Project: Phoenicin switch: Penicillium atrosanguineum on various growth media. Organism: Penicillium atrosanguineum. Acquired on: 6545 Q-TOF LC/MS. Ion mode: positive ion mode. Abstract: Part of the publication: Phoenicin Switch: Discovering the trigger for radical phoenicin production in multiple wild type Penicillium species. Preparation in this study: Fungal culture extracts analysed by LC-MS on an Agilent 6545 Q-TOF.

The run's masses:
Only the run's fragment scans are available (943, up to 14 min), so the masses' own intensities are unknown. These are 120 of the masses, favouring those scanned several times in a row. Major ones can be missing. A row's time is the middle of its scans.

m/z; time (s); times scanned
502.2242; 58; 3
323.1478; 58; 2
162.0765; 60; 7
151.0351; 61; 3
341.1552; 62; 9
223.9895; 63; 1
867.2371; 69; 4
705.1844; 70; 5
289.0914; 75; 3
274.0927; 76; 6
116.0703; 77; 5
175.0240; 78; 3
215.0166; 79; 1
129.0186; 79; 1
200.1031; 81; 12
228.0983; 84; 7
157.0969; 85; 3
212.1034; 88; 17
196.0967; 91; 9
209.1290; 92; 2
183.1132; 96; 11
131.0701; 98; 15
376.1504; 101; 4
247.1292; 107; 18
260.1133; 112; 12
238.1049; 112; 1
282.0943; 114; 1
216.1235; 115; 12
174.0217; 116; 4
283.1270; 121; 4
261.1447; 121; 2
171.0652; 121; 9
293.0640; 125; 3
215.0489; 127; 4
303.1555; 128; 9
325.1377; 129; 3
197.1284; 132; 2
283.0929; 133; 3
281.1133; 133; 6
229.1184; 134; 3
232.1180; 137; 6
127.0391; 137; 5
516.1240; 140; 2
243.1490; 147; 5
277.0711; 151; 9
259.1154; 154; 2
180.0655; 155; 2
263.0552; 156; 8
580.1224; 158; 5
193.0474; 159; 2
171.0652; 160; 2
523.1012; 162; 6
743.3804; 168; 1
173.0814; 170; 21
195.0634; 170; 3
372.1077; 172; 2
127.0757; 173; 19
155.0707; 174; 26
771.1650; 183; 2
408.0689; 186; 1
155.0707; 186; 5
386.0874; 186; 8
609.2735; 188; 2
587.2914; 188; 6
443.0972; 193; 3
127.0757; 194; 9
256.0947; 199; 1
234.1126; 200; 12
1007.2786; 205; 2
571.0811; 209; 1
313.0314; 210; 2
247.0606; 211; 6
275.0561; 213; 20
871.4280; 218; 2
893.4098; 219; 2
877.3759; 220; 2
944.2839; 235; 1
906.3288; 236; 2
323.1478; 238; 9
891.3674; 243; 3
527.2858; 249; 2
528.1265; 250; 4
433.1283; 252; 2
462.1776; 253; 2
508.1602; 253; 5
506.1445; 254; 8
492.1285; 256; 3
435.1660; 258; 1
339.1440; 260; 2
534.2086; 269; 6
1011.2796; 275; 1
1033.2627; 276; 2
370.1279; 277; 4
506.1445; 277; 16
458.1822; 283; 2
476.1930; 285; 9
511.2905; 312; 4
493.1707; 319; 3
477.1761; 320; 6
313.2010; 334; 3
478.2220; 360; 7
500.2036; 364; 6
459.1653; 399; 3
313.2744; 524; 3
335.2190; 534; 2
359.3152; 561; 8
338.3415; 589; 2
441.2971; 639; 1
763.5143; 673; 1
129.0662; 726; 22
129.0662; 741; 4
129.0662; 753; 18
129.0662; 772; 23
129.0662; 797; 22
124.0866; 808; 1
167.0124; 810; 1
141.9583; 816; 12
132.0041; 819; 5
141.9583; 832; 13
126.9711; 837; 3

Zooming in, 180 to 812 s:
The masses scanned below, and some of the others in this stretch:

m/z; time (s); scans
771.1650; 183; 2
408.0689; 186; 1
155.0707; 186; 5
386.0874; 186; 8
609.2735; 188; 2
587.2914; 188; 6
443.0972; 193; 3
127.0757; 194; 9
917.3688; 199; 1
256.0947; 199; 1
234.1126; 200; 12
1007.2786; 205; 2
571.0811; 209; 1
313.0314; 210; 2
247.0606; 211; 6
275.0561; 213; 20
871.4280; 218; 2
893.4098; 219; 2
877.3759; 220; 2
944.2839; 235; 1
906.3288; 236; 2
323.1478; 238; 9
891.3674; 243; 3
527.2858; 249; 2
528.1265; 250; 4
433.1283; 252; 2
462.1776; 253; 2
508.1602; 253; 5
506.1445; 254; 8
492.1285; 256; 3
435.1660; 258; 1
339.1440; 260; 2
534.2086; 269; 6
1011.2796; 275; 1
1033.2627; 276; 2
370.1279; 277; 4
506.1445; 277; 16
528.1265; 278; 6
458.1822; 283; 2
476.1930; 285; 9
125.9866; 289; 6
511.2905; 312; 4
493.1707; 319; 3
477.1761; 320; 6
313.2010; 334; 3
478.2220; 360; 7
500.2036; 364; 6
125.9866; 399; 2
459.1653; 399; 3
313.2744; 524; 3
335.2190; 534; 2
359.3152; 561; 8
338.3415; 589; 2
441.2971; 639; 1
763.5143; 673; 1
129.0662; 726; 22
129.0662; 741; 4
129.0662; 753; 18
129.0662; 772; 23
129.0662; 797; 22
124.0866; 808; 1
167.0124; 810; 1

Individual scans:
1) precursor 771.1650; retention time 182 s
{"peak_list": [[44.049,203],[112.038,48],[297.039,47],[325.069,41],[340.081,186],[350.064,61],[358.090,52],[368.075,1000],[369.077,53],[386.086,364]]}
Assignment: Ion formula probably C38H31N2O16+.

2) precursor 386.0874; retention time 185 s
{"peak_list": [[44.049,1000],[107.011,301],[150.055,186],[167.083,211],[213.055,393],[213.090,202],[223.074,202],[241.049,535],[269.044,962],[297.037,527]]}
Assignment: Likely metal adduct ion.

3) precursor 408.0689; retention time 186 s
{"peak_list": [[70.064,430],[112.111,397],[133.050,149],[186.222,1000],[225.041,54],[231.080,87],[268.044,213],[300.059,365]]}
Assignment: Ion formula probably C19H15NNaO8+. This ion alone may not settle the call.

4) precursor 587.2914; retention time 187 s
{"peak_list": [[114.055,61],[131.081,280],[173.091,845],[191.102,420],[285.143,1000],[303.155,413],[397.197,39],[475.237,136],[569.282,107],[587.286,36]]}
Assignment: Ion C26H43N4O11+, likely [M+H]+ of C26H42N4O11; structure open.
Possible structures for C26H42N4O11 [M+H]+ (probability): CC(=O)NC(CCCN(O)C(=O)C=C(C)CCOC(=O)C(CCCN(O)C(=O)C=C(C)CCO)NC(C)=O)C(=O)O (in silico), p=0.22; not listed, p=0.78

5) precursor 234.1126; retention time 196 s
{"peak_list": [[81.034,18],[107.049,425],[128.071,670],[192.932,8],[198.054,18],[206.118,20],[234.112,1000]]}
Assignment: Composition C13H16NO3+; not identified further.

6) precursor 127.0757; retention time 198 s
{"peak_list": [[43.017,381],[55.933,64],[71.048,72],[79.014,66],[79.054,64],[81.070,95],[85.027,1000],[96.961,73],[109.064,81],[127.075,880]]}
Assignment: Ion C7H11O2+, likely [M+H]+ of C7H10O2; structure open.
Possible structures for C7H10O2 [M+H]+ (probability): 4-hydroxyhepta-3,5-dien-2-one, CC=CC(O)=CC(C)=O, p=0.15; 2,6-dimethyl-2,3-dihydropyran-4-one, CC1=CC(=O)CC(C)O1, p=0.10; 1-cyclopropylbutane-1,3-dione, CC(=O)CC(=O)C1CC1, p=0.05; 2,5-dimethyl-2,3-dihydropyran-4-one, CC1=COC(C)CC1=O, p=0.05; not listed, p=0.65

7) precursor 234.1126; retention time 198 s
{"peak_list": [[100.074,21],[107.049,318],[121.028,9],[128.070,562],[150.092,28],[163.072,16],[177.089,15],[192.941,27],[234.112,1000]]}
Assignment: Composition C13H16NO3+; not identified further.

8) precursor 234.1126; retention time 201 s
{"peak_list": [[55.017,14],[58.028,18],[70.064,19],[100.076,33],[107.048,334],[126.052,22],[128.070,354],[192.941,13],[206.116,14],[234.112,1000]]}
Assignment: Composition C13H16NO3+; not identified further.

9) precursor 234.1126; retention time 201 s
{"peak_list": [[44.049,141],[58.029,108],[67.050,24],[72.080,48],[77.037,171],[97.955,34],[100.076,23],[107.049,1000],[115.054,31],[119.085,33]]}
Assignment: Ion C13H16NO3+, likely [M+H]+ of C13H15NO3; structure open.

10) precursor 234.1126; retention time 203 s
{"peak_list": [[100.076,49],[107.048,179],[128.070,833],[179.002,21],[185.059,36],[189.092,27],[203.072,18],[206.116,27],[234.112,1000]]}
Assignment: Composition C13H16NO3+; not identified further.

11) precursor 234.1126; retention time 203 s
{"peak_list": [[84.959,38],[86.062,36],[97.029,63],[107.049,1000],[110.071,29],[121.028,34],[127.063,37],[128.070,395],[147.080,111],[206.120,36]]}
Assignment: Composition C13H16NO3+; not identified further.

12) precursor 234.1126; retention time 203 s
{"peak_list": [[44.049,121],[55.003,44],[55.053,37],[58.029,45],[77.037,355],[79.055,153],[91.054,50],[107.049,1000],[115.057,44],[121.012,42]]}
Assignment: Ion C13H16NO3+, likely [M+H]+ of C13H15NO3; structure open.

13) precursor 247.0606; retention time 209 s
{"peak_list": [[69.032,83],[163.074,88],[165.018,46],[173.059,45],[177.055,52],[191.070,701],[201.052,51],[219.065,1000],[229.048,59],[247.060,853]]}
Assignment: Ion C13H11O5+, likely [M+H]+ of C13H10O5; structure open.
Possible structures for C13H10O5 [M+H]+ (probability): 6,7-dihydroxy-3,8-dimethylpyrano[4,3-b][1]benzofuran-1-one, Cc1cc2oc3c(O)c(O)c(C)cc3c2c(=O)o1, p=0.15; 7,8-dihydroxy-3,9-dimethylpyrano[4,3-b][1]benzofuran-1-one, Cc1cc2oc3cc(O)c(O)c(C)c3c2c(=O)o1, p=0.06; 8,9-dihydroxy-3,7-dimethylpyrano[4,3-b][1]benzofuran-1-one, Cc1cc2oc3cc(C)c(O)c(O)c3c2c(=O)o1, p=0.05; Citromycin, Cc1cc(=O)c2c(o1)-c1cc(O)c(O)cc1OC2, p=0.04; CC=Cc1cc2cc(C=O)c(O)c(O)c2c(=O)o1 (in silico), p=0.04; not listed, p=0.66

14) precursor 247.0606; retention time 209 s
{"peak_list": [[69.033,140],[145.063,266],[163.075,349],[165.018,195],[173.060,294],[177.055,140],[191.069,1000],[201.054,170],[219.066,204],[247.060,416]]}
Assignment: Ion C13H11O5+, likely [M+H]+ of C13H10O5; structure open.

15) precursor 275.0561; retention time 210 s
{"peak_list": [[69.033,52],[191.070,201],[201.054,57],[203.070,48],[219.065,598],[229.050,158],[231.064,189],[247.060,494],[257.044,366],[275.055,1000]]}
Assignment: Ion C14H11O6+, likely [M+H]+ of C14H10O6; structure open.
Possible structures for C14H10O6 [M+H]+ (probability): 3,4,8,9-tetrahydroxy-1-methylbenzo[c]chromen-6-one, Cc1cc(O)c(O)c2oc(=O)c3cc(O)c(O)cc3c12, p=0.06; 3,4,9,10-tetrahydroxy-8-methylbenzo[c]chromen-6-one, Cc1cc2c(=O)oc3c(O)c(O)ccc3c2c(O)c1O, p=0.04; 1,2,3-trihydroxy-6-methoxyxanthen-9-one, COc1ccc2c(=O)c3c(O)c(O)c(O)cc3oc2c1, p=0.04; not listed, p=0.86

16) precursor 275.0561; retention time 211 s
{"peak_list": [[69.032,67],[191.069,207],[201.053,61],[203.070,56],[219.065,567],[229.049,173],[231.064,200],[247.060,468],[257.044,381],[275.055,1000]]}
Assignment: Ion C14H11O6+, likely [M+H]+ of C14H10O6; structure open.
Possible structures for C14H10O6 [M+H]+ (probability): 3,4,8,9-tetrahydroxy-1-methylbenzo[c]chromen-6-one, Cc1cc(O)c(O)c2oc(=O)c3cc(O)c(O)cc3c12, p=0.06; 3,4,9,10-tetrahydroxy-8-methylbenzo[c]chromen-6-one, Cc1cc2c(=O)oc3c(O)c(O)ccc3c2c(O)c1O, p=0.04; 1,2,3-trihydroxy-6-methoxyxanthen-9-one, COc1ccc2c(=O)c3c(O)c(O)c(O)cc3oc2c1, p=0.04; not listed, p=0.86

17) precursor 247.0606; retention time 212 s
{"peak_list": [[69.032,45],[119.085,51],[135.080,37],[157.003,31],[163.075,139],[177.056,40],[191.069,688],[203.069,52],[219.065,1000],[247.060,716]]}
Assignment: Ion C13H11O5+, likely [M+H]+ of C13H10O5; structure open.
Possible structures for C13H10O5 [M+H]+ (probability): 6,7-dihydroxy-3,8-dimethylpyrano[4,3-b][1]benzofuran-1-one, Cc1cc2oc3c(O)c(O)c(C)cc3c2c(=O)o1, p=0.15; 7,8-dihydroxy-3,9-dimethylpyrano[4,3-b][1]benzofuran-1-one, Cc1cc2oc3cc(O)c(O)c(C)c3c2c(=O)o1, p=0.06; 8,9-dihydroxy-3,7-dimethylpyrano[4,3-b][1]benzofuran-1-one, Cc1cc2oc3cc(C)c(O)c(O)c3c2c(=O)o1, p=0.05; Citromycin, Cc1cc(=O)c2c(o1)-c1cc(O)c(O)cc1OC2, p=0.04; CC=Cc1cc2cc(C=O)c(O)c(O)c2c(=O)o1 (in silico), p=0.04; not listed, p=0.66

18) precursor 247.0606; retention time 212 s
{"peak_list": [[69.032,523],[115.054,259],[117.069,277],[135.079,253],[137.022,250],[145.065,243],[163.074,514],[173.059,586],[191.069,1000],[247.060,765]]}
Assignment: Ion C13H11O5+, likely [M+H]+ of C13H10O5; structure open.

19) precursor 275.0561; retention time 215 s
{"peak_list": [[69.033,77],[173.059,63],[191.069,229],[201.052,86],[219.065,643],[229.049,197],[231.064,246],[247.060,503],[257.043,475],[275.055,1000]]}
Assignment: Ion C14H11O6+, likely [M+H]+ of C14H10O6; structure open.
Possible structures for C14H10O6 [M+H]+ (probability): 3,4,8,9-tetrahydroxy-1-methylbenzo[c]chromen-6-one, Cc1cc(O)c(O)c2oc(=O)c3cc(O)c(O)cc3c12, p=0.06; 3,4,9,10-tetrahydroxy-8-methylbenzo[c]chromen-6-one, Cc1cc2c(=O)oc3c(O)c(O)ccc3c2c(O)c1O, p=0.04; 1,2,3-trihydroxy-6-methoxyxanthen-9-one, COc1ccc2c(=O)c3c(O)c(O)c(O)cc3oc2c1, p=0.04; not listed, p=0.86

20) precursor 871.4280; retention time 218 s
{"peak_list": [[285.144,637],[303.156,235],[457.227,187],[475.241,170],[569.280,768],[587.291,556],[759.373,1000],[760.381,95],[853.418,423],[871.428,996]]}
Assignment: Ion C39H63N6O16+, likely [M+H]+ of C39H62N6O16; structure open.
Possible structures for C39H62N6O16 [M+H]+ (probability): CC(=O)NC(CCCN(O)C(=O)C=C(C)CCOC(=O)C(CCCN(O)C(=O)C=C(C)CCOC(=O)C(CCCN(O)C(=O)C=C(C)CCO)NC(C)=O)NC(C)=O)C(=O)O (in silico), p=0.22; not listed, p=0.78

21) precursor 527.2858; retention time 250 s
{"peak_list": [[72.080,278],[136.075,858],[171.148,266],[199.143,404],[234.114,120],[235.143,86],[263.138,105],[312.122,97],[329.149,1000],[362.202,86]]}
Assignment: Ion C28H39N4O6+, likely [M+H]+ of C28H38N4O6; structure open. Class: Polypeptides.
Possible structures for C28H38N4O6 [M+H]+ (probability): CC(C)C(N)C(=O)NC(C(=O)NC(Cc1ccc(O)cc1)C(=O)NC(Cc1ccccc1)C(=O)O)C(C)C (in silico), p=0.20; not listed, p=0.80

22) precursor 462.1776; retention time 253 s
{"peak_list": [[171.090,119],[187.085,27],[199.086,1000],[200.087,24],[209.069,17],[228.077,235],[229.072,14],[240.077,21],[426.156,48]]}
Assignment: Ion C24H24N5O5+, likely [M+H]+ of C24H23N5O5; structure open. Class: Diazanaphthalenes.
Possible structures for C24H23N5O5 [M+H]+ (probability): 3-hydroxyfumiquinazoline a, CC1NC2N(C1=O)c1ccccc1C2(O)CC1C(=O)NC(C)(O)c2nc3ccccc3c(=O)n21, p=0.17; not listed, p=0.83

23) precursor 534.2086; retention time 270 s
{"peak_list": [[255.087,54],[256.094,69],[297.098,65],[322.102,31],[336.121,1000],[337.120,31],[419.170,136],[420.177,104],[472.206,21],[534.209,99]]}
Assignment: Ion C28H33NNaO8+, likely [M+Na]+ of C28H33NO8; structure open. A better scan would help confirm this.

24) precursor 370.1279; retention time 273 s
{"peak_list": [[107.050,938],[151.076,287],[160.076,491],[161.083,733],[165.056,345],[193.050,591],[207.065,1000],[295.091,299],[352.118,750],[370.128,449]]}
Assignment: Ion C20H20NO6+, likely [M+H]+ of C20H19NO6; structure open.

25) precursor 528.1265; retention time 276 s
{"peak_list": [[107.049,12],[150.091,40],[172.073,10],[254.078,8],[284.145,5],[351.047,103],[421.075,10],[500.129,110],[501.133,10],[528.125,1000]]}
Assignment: Candidate ion formulas, none certain: C27H23NNaO9+, score 0.09.

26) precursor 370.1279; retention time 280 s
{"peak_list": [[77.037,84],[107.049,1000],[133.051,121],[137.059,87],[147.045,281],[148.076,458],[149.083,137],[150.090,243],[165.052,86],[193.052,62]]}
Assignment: Ion C20H20NO6+, likely [M+H]+ of C20H19NO6; structure open.

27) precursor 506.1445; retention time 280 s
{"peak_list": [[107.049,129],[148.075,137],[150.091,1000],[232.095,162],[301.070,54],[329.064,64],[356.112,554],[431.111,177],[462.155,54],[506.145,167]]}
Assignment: Candidate ion formulas, none certain: C27H24NO9+, score 0.81. The first would be C27H23NO9 as [M+H]+.

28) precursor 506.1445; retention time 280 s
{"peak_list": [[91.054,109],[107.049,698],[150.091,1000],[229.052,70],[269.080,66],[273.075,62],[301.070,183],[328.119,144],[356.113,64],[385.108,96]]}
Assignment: By mass alone: 107.049 C7H7O+, 91.054 C7H7+.

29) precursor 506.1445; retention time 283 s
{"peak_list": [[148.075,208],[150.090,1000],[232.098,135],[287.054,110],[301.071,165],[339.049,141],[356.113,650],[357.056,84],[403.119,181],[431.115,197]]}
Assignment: Neutral losses: C2H5NO2 to 431.115. Ion formula probably C27H24NO9+.

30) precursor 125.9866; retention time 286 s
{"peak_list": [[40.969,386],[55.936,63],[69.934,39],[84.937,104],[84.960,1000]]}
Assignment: Likely inorganic or metal-containing ion.

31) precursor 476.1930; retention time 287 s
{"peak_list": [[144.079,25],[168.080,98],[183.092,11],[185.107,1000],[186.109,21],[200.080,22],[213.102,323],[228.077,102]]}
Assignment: Ion formula probably C25H26N5O5+. Class: Diazanaphthalenes.

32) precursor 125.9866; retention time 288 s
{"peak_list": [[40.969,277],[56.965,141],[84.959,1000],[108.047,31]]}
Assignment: Likely inorganic or metal-containing ion.

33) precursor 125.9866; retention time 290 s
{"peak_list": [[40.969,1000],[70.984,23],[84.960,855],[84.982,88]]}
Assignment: Likely inorganic or metal-containing ion.

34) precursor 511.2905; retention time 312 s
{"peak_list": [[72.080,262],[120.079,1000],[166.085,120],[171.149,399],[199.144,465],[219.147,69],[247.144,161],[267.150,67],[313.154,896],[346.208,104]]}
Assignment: Ion C28H39N4O5+, likely [M+H]+ of C28H38N4O5; structure open. Class: Polypeptides.
Possible structures for C28H38N4O5 [M+H]+ (probability): CC(C)C(N)C(=O)NC(C(=O)NC(Cc1ccccc1)C(=O)NC(Cc1ccccc1)C(=O)O)C(C)C (in silico), p=0.20; Bilaid A, CC(C)C(NC(=O)C(N)Cc1ccccc1)C(=O)NC(C(=O)NC(Cc1ccccc1)C(=O)O)C(C)C, p=0.03; not listed, p=0.77

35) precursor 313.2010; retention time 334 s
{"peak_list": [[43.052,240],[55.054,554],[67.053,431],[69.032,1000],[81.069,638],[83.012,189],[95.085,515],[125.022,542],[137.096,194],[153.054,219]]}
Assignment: Ion C17H29O5+, likely [M+H]+ of C17H28O5; structure open.

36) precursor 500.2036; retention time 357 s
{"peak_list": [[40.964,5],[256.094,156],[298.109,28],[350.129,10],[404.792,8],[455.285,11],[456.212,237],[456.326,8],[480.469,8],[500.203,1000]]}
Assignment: Ion formula probably C28H31NNaO6+. This ion alone may not settle the call.

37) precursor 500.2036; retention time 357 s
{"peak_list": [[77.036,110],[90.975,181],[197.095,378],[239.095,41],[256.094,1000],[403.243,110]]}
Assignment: Ion formula probably C28H31NNaO6+. This ion alone may not settle the call.

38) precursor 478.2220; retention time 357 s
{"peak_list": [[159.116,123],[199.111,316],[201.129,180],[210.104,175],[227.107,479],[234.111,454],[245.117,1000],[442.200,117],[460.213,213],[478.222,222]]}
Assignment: Neutral losses: H2O to 460.213, 2 H2O to 442.200. Ion C28H32NO6+, likely [M+H]+ of C28H31NO6; structure open.

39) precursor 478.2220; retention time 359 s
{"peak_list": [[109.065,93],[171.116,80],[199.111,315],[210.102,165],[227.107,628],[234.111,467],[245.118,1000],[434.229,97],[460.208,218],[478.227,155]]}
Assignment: Ion C28H32NO6+, likely [M+H]+ of C28H31NO6; structure open.

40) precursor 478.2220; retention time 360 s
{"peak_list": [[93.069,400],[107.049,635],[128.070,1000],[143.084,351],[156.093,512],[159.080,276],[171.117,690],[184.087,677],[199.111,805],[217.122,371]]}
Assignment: Ion formula probably C28H32NO6+. A better scan would help confirm this.

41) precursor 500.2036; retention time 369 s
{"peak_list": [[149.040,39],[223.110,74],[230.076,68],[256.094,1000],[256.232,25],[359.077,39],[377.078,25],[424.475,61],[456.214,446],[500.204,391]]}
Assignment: Appears at about the same time as scan 38, and together they fit one molecule, C28H31NO6, as [M+H]+ there and [M+Na]+ here. The ion is then C28H31NNaO6+.

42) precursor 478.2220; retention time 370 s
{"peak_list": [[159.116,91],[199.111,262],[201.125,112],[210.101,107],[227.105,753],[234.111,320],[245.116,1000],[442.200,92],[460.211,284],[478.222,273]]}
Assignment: Neutral losses: H2O to 460.211. Ion C28H32NO6+, likely [M+H]+ of C28H31NO6; structure open.

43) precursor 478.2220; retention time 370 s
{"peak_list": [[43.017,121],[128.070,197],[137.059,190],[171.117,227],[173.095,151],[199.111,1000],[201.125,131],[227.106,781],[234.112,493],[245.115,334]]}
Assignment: Ion formula probably C28H32NO6+.

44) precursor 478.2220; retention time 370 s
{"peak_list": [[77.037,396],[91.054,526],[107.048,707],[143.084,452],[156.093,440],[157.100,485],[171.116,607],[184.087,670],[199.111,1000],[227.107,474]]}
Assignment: Ion formula probably C28H32NO6+. A better scan would help confirm this.

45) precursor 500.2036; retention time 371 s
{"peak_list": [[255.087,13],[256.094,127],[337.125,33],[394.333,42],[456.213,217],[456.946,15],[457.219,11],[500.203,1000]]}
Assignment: This mass peaks at the same time as that of scan 38, and the two masses fit one molecule, C28H31NO6, as [M+H]+ there and [M+Na]+ here. So this ion is probably C28H31NNaO6+.

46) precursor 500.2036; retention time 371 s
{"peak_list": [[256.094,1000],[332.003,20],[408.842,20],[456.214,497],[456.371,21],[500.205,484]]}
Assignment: This mass peaks at the same time as that of scan 38, and together they fit one molecule, C28H31NO6, as [M+H]+ there and [M+Na]+ here. The ion is then C28H31NNaO6+.

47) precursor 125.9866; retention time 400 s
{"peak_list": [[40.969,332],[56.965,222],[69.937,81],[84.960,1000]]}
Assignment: Likely inorganic or metal-containing ion.

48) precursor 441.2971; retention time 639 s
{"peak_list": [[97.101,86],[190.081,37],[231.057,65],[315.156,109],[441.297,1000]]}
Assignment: Ion C26H42NaO4+, likely [M+Na]+ of C26H42O4; structure open. Class: Benzene and substituted derivatives.

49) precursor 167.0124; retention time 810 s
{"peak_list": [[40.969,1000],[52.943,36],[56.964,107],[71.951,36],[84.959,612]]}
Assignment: Likely inorganic or metal-containing ion.

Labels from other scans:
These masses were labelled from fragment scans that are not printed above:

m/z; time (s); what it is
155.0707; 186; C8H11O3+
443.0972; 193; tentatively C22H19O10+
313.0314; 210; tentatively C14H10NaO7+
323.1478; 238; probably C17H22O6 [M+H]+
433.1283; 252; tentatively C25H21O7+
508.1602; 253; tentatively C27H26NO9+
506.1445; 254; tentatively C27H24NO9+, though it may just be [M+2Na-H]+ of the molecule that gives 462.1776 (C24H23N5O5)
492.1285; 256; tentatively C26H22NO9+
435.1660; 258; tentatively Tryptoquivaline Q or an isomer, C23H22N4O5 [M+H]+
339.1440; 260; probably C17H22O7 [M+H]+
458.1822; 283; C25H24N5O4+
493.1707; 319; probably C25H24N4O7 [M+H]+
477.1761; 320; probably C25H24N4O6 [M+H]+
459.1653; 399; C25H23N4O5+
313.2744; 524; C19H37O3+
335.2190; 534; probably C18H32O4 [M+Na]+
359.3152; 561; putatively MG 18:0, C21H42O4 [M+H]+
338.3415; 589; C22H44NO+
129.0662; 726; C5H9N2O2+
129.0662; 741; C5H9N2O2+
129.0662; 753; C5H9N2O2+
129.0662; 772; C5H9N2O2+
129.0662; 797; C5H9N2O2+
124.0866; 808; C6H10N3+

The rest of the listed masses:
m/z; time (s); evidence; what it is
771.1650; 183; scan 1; tentatively C38H31N2O16+
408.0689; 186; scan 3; tentatively C19H15NNaO8+
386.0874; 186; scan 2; probably a metal adduct ion
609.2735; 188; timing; probably [M+Na]+ of the molecule that gives 587.2914 (C26H42N4O11)
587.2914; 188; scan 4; probably C26H42N4O11 [M+H]+
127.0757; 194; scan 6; probably C7H10O2 [M+H]+
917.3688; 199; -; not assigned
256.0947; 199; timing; probably [M+Na]+ of the molecule that gives 234.1126 (C13H15NO3)
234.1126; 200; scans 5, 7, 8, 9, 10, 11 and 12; probably C13H15NO3 [M+H]+
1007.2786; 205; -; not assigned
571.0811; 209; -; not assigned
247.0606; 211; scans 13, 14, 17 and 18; probably C13H10O5 [M+H]+
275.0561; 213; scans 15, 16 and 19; probably C14H10O6 [M+H]+
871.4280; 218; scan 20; probably C39H62N6O16 [M+H]+
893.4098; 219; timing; probably [M+Na]+ of the molecule that gives 871.4280 (C39H62N6O16)
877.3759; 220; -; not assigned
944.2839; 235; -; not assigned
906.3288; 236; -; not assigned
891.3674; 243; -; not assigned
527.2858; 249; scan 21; probably C28H38N4O6 [M+H]+
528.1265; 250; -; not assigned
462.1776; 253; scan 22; probably C24H23N5O5 [M+H]+
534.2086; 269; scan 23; probably C28H33NO8 [M+Na]+
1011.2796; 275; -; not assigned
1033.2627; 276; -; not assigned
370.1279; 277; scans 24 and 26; probably C20H19NO6 [M+H]+
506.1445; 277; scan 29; tentatively C27H24NO9+
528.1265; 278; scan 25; not assigned
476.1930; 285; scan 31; tentatively C25H26N5O5+
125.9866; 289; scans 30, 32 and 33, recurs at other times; probably an inorganic or metal-containing ion (perhaps background, or a peak's tail)
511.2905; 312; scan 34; probably C28H38N4O5 [M+H]+
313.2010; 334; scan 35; probably C17H28O5 [M+H]+
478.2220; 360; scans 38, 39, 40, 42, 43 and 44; probably C28H31NO6 [M+H]+
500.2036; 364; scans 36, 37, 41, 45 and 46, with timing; probably [M+Na]+ of the molecule that gives 478.2220 (C28H31NO6)
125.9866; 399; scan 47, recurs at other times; probably an inorganic or metal-containing ion (perhaps background, or a peak's tail)
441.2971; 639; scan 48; probably C26H42O4 [M+Na]+
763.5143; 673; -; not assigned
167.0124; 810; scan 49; probably an inorganic or metal-containing ion

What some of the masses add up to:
- At 188 s, 2 masses probably come from one molecule, C26H42N4O11: 587.2914 [M+H]+ and 609.2735 [M+Na]+.
- At 200 s, 2 masses probably come from one molecule, C13H15NO3: 234.1126 [M+H]+ and 256.0947 [M+Na]+.
- At 218 s, 2 masses probably come from one molecule, C39H62N6O16: 871.4280 [M+H]+ and 893.4098 [M+Na]+.
- At 360 s, 2 masses probably come from one molecule, C28H31NO6: 478.2220 [M+H]+ and 500.2036 [M+Na]+.